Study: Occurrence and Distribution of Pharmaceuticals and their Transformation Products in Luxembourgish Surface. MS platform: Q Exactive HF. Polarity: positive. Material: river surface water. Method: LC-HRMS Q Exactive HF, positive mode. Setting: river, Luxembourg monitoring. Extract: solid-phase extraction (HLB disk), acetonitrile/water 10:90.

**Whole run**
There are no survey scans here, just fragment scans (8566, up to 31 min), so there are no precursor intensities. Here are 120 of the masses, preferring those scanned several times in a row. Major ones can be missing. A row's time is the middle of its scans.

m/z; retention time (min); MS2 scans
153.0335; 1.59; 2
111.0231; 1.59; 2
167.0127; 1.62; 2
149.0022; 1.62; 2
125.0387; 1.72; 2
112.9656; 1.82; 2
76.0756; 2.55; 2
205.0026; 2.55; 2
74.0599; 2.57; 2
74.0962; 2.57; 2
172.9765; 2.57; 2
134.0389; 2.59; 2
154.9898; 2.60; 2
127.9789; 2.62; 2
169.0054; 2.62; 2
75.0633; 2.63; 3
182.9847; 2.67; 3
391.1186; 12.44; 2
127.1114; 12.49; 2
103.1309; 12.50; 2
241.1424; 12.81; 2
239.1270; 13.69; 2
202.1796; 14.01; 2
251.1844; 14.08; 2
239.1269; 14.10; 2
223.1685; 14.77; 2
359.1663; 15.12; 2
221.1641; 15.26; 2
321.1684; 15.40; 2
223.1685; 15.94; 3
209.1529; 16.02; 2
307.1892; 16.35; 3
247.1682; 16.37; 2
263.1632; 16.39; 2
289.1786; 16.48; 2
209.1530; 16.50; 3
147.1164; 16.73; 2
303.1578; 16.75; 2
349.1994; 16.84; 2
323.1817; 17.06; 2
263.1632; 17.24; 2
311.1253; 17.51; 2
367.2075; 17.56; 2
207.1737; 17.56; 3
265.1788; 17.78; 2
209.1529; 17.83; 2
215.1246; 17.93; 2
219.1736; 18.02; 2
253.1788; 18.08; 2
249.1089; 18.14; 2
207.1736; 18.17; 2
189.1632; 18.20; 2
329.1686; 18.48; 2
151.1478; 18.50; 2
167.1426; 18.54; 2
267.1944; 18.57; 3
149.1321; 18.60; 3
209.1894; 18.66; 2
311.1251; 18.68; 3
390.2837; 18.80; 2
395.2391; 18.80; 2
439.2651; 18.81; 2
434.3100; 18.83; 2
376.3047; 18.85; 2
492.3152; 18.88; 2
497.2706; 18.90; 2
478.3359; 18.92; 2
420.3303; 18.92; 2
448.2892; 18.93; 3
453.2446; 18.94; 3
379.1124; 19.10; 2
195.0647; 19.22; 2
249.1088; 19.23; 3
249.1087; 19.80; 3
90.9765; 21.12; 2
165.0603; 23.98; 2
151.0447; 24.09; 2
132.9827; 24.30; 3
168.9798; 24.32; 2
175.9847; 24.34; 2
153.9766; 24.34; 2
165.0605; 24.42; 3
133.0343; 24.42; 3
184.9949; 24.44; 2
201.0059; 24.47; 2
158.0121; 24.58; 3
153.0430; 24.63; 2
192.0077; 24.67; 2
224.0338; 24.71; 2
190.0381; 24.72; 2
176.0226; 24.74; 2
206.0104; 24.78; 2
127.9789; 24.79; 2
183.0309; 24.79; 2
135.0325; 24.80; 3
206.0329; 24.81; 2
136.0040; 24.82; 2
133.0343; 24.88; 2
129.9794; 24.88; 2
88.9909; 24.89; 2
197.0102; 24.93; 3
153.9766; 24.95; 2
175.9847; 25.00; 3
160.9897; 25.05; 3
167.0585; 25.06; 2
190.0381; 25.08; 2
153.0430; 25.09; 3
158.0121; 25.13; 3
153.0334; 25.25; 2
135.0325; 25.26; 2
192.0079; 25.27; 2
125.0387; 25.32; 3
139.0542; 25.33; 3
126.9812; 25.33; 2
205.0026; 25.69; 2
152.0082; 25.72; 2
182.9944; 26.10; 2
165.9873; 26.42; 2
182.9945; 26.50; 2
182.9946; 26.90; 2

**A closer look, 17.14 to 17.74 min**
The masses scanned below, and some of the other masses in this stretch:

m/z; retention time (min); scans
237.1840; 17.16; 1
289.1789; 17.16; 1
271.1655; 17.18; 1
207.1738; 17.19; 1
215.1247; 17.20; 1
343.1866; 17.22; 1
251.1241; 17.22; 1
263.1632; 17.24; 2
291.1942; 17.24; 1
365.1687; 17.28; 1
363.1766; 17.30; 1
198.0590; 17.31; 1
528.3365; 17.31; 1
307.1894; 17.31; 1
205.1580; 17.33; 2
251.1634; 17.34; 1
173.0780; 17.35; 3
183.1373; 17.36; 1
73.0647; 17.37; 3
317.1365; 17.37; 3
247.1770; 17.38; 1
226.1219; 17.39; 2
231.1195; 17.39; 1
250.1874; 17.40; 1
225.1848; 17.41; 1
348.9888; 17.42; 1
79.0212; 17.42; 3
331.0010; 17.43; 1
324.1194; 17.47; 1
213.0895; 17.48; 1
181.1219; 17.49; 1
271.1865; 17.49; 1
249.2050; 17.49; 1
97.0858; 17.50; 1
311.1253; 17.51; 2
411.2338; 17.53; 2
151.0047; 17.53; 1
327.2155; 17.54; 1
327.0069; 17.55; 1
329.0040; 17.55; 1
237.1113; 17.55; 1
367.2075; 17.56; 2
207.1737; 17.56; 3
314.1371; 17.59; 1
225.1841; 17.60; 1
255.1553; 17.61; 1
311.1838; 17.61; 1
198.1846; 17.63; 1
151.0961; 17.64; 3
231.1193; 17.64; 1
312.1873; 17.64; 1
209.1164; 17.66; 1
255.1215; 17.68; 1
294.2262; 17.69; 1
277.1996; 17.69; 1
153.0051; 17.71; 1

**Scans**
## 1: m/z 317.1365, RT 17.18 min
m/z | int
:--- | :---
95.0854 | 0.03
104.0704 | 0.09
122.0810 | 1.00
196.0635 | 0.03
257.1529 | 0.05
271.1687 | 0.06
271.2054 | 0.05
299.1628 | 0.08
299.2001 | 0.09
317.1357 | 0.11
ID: Best ion formula, uncertain: C18H21O5+. The call may need more than this one scan. Some main peaks are unassigned, so the spectrum may be mixed.

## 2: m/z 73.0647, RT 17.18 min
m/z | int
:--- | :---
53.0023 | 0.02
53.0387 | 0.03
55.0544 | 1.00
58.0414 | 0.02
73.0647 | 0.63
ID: Likely formula C4H8O ([M+H]+, ion C4H9O+). (p = 0.95). Class: Organooxygen compounds.
Chance of each structure for C4H8O [M+H]+: Butanone, CCC(C)=O: 0.47; 2-methylpropanal, CC(C)C=O: 0.11; none of these: 0.42

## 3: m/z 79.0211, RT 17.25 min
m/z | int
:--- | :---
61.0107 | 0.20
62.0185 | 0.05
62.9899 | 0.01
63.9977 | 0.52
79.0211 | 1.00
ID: Dimethyl sulfoxide, C[S+](C)[O-]; C2H6OS, [M+H]+. No standard was run. (p = 0.90).
Chance of each structure for C2H6OS [M+H]+: Dimethyl sulfoxide, C[S+](C)[O-]: 0.90; none of these: 0.10

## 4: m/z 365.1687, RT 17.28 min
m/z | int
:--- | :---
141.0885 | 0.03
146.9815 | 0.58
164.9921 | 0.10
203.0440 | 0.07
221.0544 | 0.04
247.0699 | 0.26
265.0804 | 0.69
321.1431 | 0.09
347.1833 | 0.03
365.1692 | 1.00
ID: Assigned product ions: 321.1431 C12H27NaO6P+, 265.0804 C8H19NaO6P+, 247.0699 C8H17NaO5P+, 203.0440 C6H13NaO4P+, 164.9921 C2H7NaO5P+, 146.9815 C2H5NaO4P+. [M+Na]+ of C14H31O7P, probably bis(2-butoxyethyl) 2-hydroxyethyl phosphate, CCCCOCCOP(=O)(OCCO)OCCOCCCC. (p = 0.73). Class: Organic phosphoric acids and derivatives.
Chance of each structure for C14H31O7P [M+Na]+: bis(2-butoxyethyl) 2-hydroxyethyl phosphate, CCCCOCCOP(=O)(OCCO)OCCOCCCC: 0.73; none of these: 0.27

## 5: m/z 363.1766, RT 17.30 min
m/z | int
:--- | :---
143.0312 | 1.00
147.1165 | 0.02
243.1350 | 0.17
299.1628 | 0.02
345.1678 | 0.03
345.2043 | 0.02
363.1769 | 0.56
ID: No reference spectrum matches. Formula candidates: C18H28NaO6+, score 0.10.

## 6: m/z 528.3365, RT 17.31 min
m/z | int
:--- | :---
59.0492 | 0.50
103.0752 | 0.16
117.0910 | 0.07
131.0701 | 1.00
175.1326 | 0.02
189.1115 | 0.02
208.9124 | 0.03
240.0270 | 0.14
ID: Fragments: 131.0701 C6H11O3+, 117.0910 C6H13O2+, 103.0752 C5H11O2+, 59.0492 C3H7O+. Likely formula C24H46O11 ([M+NH4]+, ion C24H50NO11+). (p = 0.88)

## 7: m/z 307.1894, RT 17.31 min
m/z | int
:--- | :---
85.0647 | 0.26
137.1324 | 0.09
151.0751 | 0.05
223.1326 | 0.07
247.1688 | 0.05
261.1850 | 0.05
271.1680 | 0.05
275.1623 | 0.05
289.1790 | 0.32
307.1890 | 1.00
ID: Peaks explained: 289.1790 C18H25O3+, 223.1326 C13H19O3+, 137.1324 C10H17+, 85.0647 C5H9O+. The ion is C18H27O4+. (p = 0.98)

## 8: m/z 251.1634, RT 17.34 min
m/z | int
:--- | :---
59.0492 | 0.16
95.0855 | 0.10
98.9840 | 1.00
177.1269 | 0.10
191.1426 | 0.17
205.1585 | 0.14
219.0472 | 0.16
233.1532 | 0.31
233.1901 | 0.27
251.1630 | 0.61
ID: Assigned ions: 233.1532 C15H21O2+, 205.1585 C14H21O+, 191.1426 C13H19O+, 59.0492 C3H7O+. Likely formula C15H22O3 ([M+H]+, ion C15H23O3+).

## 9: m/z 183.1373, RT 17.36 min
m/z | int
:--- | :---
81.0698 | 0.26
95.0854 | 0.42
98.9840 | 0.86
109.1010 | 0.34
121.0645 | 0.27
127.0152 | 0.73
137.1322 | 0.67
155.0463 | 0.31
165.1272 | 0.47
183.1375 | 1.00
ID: Fragments: 165.1272 C11H17O+, 137.1322 C10H17+, 109.1010 C8H13+, 95.0854 C7H11+. Likely formula C11H18O2 ([M+H]+, ion C11H19O2+). (p = 0.81).
Chance of each structure for C11H18O2 [M+H]+: 6-(3-hexenyl)tetrahydro-2H-pyran-2-one, CCC=CCCC1CCCC(=O)O1: 0.15; 4-Hydroxy-4-methyl-7-decenoic acid gamma-lactone, CCC=CCCC1(C)CCC(=O)O1: 0.06; none of these: 0.79

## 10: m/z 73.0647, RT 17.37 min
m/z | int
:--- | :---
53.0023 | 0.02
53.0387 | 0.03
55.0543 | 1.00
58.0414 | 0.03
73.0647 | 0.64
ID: Likely formula C4H8O ([M+H]+, ion C4H9O+). (p = 0.95). Class: Organooxygen compounds.
Chance of each structure for C4H8O [M+H]+: Butanone, CCC(C)=O: 0.47; 2-methylpropanal, CC(C)C=O: 0.11; none of these: 0.42

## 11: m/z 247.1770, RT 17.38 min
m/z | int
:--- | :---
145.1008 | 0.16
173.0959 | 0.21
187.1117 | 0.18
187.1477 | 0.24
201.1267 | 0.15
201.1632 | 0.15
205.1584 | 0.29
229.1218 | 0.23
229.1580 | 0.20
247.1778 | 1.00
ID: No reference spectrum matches. No formula scored well.

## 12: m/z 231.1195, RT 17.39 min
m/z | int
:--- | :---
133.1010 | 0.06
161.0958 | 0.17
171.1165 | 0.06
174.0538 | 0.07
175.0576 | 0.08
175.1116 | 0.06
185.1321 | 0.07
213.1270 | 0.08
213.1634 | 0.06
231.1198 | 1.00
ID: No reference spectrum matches. No formula scored well. Losses from the precursor: C4H8 to 175.0576. By mass alone: 171.1165 C13H15+, 133.1010 C10H13+.

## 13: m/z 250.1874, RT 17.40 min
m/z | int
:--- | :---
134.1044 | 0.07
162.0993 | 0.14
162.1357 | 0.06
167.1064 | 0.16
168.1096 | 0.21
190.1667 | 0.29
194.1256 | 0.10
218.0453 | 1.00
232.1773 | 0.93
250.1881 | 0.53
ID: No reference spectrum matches. No formula scored well. Losses from the precursor: H2O to 232.1773, C2H4O2 to 190.1667.

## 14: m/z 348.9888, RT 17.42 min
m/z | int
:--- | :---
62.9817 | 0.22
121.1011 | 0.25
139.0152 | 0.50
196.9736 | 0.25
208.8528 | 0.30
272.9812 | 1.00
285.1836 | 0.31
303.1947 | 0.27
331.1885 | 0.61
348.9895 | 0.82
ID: Best ion formula, uncertain: C9H18Cl3NaO4P+. A better scan would help confirm this.

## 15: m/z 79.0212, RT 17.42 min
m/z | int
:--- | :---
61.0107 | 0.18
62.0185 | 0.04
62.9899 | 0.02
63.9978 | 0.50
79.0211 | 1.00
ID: Assigned product ions: 62.9899 CH3OS+, 61.0107 C2H5S+. Dimethyl sulfoxide, C[S+](C)[O-]; C2H6OS, [M+H]+. No standard was run. (p = 0.90).
Chance of each structure for C2H6OS [M+H]+: Dimethyl sulfoxide, C[S+](C)[O-]: 0.90; none of these: 0.10

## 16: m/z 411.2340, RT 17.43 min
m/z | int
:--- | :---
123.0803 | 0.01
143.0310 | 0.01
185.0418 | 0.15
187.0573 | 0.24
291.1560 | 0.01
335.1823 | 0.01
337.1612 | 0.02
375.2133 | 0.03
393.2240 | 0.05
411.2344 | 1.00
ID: Peaks explained: 187.0573 C6H12NaO5+, 185.0418 C6H10NaO5+. Best ion formula, uncertain: C20H36NaO7+. (p = 0.66)

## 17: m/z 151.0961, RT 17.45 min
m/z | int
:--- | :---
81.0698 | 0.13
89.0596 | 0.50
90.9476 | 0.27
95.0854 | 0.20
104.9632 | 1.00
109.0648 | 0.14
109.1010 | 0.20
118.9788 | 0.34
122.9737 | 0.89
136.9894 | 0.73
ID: Likely formula C6H14O4 ([M+H]+, ion C6H15O4+). Some main peaks are unassigned, so the spectrum may be mixed.

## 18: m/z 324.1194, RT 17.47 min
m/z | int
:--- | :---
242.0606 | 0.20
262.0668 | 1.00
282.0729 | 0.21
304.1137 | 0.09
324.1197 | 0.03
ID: Neutral losses: C3H6 (propene) to 282.0729. C17H16F3NO2, seen as [M+H]+. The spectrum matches Flutolanil, CC(C)Oc1cccc(NC(=O)c2ccccc2C(F)(F)F)c1 (MSI level 2).

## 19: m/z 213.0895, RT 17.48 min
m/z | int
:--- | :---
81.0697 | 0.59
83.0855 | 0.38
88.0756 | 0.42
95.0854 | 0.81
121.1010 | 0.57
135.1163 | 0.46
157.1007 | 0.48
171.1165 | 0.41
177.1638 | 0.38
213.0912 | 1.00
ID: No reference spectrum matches. Formula candidates: C9H14ClN4+, score 0.50. By mass alone: 157.1007 C12H13+, 135.1163 C10H15+, 121.1010 C9H13+, 95.0854 C7H11+, 81.0697 C6H9+.

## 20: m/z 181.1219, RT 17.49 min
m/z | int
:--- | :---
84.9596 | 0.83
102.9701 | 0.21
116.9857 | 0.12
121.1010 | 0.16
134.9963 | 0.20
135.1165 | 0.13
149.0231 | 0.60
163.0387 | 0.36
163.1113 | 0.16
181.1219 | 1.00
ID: Fragments: 163.1113 C11H15O+, 135.1165 C10H15+, 121.1010 C9H13+. Likely formula C11H16O2 ([M+H]+, ion C11H17O2+). Some main peaks are unassigned, so the spectrum may be mixed.

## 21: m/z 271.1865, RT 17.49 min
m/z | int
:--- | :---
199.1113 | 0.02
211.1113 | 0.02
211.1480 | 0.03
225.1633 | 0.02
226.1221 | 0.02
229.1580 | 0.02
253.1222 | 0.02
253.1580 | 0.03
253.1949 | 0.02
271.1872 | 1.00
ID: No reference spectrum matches. No formula scored well.

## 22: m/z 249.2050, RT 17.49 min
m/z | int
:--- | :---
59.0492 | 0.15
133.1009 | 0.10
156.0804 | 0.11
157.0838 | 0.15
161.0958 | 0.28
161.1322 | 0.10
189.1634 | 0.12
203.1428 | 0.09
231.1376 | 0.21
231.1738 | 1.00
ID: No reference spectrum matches. No formula scored well. By mass alone: 59.0492 C3H7O+.

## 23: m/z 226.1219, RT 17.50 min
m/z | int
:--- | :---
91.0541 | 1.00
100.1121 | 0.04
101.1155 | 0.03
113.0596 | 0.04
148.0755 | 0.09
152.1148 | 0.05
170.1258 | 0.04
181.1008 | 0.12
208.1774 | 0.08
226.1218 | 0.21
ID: Fragment formulas: 181.1008 C14H13+, 148.0755 C9H10NO+, 91.0541 C7H7+. The ion is C15H16NO+. (p = 1.00)

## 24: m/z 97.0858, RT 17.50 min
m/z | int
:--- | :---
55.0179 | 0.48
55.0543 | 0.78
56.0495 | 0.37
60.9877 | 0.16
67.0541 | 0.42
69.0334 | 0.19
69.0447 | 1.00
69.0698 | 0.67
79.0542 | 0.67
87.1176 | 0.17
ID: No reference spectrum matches. No formula scored well.

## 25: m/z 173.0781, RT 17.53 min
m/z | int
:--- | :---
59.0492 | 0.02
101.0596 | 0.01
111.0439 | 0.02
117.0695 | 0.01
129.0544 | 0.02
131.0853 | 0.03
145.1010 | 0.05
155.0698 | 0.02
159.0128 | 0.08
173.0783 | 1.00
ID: Best ion formula, uncertain: C6H14NaO4+. Another ion of the same compound would help confirm this.

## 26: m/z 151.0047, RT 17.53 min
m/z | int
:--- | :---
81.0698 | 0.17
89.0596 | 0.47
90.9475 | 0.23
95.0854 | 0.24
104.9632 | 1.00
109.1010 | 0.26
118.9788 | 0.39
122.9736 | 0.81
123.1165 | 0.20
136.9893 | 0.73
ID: Likely inorganic or metal-containing ion. (p = 0.80)

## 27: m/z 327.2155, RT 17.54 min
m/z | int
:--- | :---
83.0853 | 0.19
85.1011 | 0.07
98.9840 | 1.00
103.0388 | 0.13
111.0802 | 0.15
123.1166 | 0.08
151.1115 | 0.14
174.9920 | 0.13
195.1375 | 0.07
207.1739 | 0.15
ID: Best ion formula, uncertain: C18H31O5+. The call may need more than this one scan. Some main peaks are unassigned, so the spectrum may be mixed.

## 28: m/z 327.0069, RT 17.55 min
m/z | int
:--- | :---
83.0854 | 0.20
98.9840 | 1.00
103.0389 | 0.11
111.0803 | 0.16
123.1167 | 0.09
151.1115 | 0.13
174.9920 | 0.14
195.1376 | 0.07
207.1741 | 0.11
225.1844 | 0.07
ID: The ion is C9H19Cl3O4P+. (p = 0.96) Class: Organic phosphoric acids and derivatives. A better scan would help confirm this.

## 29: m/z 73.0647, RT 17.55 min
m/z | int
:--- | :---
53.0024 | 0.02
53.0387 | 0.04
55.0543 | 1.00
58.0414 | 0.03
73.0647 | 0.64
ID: Likely formula C4H8O ([M+H]+, ion C4H9O+). (p = 0.95). Class: Organooxygen compounds.
Chance of each structure for C4H8O [M+H]+: Butanone, CCC(C)=O: 0.47; 2-methylpropanal, CC(C)C=O: 0.11; none of these: 0.42

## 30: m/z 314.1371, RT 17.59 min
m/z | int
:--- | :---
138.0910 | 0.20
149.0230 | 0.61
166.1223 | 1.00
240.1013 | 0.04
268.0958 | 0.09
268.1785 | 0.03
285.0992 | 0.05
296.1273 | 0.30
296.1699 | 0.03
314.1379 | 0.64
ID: Fragments: 296.1273 C18H18NO3+, 166.1223 C10H16NO+, 149.0230 C8H5O3+. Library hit: 2-[4-(Diethylamino)-2-hydroxybenzoyl]benzoic acid; C18H19NO4; [M+H]+; c1c(N(CC)CC)ccc(C(=O)c2ccccc2C(=O)O)c1O.

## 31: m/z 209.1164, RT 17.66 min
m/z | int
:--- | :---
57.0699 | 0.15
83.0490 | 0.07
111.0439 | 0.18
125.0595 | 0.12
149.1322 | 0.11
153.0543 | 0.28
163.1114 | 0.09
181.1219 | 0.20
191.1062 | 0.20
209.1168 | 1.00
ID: Assigned ions: 191.1062 C12H15O2+, 181.1219 C11H17O2+, 153.0543 C8H9O3+, 125.0595 C7H9O2+, 111.0439 C6H7O2+, 57.0699 C4H9+. The ion is C12H17O3+. (p = 1.00)

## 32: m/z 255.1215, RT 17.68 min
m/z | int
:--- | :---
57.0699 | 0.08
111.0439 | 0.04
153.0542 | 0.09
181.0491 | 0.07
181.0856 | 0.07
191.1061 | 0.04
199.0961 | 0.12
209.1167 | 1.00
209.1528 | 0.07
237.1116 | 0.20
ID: Fragments: 237.1116 C13H17O4+, 209.1167 C12H17O3+, 199.0961 C10H15O4+. Likely formula C13H18O5 ([M+H]+, ion C13H19O5+). (p = 0.77)

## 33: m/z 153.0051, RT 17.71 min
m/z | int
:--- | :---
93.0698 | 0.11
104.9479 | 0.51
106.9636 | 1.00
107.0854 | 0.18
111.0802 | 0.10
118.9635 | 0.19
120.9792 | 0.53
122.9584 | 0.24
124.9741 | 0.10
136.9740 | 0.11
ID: Likely inorganic or metal-containing ion. A better scan would help confirm this. (p = 0.78)

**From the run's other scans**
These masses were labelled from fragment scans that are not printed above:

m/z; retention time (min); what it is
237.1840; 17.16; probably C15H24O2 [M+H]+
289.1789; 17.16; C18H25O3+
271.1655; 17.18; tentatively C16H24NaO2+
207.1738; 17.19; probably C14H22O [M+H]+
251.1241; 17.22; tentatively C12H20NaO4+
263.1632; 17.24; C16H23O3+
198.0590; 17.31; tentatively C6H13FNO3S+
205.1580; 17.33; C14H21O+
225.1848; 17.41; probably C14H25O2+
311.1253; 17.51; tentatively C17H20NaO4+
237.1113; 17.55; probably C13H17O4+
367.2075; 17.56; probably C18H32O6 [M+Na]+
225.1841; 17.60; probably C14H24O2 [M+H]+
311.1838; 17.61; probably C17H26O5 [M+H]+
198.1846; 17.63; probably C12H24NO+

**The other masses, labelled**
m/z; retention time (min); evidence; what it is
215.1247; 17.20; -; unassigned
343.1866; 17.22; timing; probably [M+H]+ of the molecule that gives 365.1687 (likely bis(2-butoxyethyl) 2-hydroxyethyl phosphate), usually a lab contaminant
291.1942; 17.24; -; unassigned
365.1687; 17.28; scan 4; likely bis(2-butoxyethyl) 2-hydroxyethyl phosphate, C14H31O7P [M+Na]+, usually a lab contaminant
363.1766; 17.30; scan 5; unassigned
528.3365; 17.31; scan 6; probably C24H46O11 [M+NH4]+
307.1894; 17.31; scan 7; C18H27O4+
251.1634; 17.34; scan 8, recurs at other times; probably C15H22O3 [M+H]+ (perhaps background, or a peak's tail)
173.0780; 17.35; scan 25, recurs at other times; tentatively C6H14NaO4+ (perhaps background, or a peak's tail)
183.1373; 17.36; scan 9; probably C11H18O2 [M+H]+
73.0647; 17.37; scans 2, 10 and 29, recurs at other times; probably C4H8O [M+H]+ (perhaps background, or a peak's tail)
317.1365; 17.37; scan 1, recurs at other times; tentatively C18H21O5+ (the spectrum may be mixed) (perhaps background, or a peak's tail)
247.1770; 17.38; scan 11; unassigned
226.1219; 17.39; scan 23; C15H16NO+
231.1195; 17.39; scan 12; unassigned
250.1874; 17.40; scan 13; unassigned
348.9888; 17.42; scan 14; tentatively C9H18Cl3NaO4P+
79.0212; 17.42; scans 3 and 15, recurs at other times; Dimethyl sulfoxide, C2H6OS [M+H]+, usually a lab contaminant (perhaps background, or a peak's tail)
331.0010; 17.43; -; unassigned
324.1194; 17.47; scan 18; putatively Flutolanil, C17H16F3NO2 [M+H]+
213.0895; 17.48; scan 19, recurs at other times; unassigned (perhaps background, or a peak's tail)
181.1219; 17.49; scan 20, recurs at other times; probably C11H16O2 [M+H]+ (the spectrum may be mixed) (perhaps background, or a peak's tail)
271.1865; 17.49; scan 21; unassigned
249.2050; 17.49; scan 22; unassigned
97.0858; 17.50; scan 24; unassigned
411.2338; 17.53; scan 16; tentatively C20H36NaO7+
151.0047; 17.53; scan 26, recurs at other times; probably an inorganic or metal-containing ion (perhaps background, or a peak's tail)
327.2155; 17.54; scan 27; tentatively C18H31O5+ (the spectrum may be mixed)
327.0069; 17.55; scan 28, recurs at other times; probably C9H19Cl3O4P+ (perhaps background, or a peak's tail)
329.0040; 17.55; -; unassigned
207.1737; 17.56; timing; probably [M+H-H2O]+ of the molecule that gives 225.1841 (C14H24O2)
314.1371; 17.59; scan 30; putatively 2-[4-(Diethylamino)-2-hydroxybenzoyl]benzoic acid, C18H19NO4 [M+H]+, usually a lab contaminant
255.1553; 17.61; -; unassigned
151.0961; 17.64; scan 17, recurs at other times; probably C6H14O4 [M+H]+ (the spectrum may be mixed) (perhaps background, or a peak's tail)
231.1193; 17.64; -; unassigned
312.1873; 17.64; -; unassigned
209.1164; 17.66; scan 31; C12H17O3+
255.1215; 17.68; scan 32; probably C13H18O5 [M+H]+
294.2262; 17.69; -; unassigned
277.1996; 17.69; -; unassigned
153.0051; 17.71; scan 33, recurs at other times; probably an inorganic or metal-containing ion (perhaps background, or a peak's tail)

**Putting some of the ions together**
- At 17.28 min, 2 masses probably come from one molecule, likely bis(2-butoxyethyl) 2-hydroxyethyl phosphate (C14H31O7P), usually a lab contaminant: 365.1687 [M+Na]+ and 343.1866 [M+H]+.
- At 17.60 min, 2 masses probably come from one molecule, C14H24O2: 225.1841 [M+H]+ and 207.1737 [M+H-H2O]+.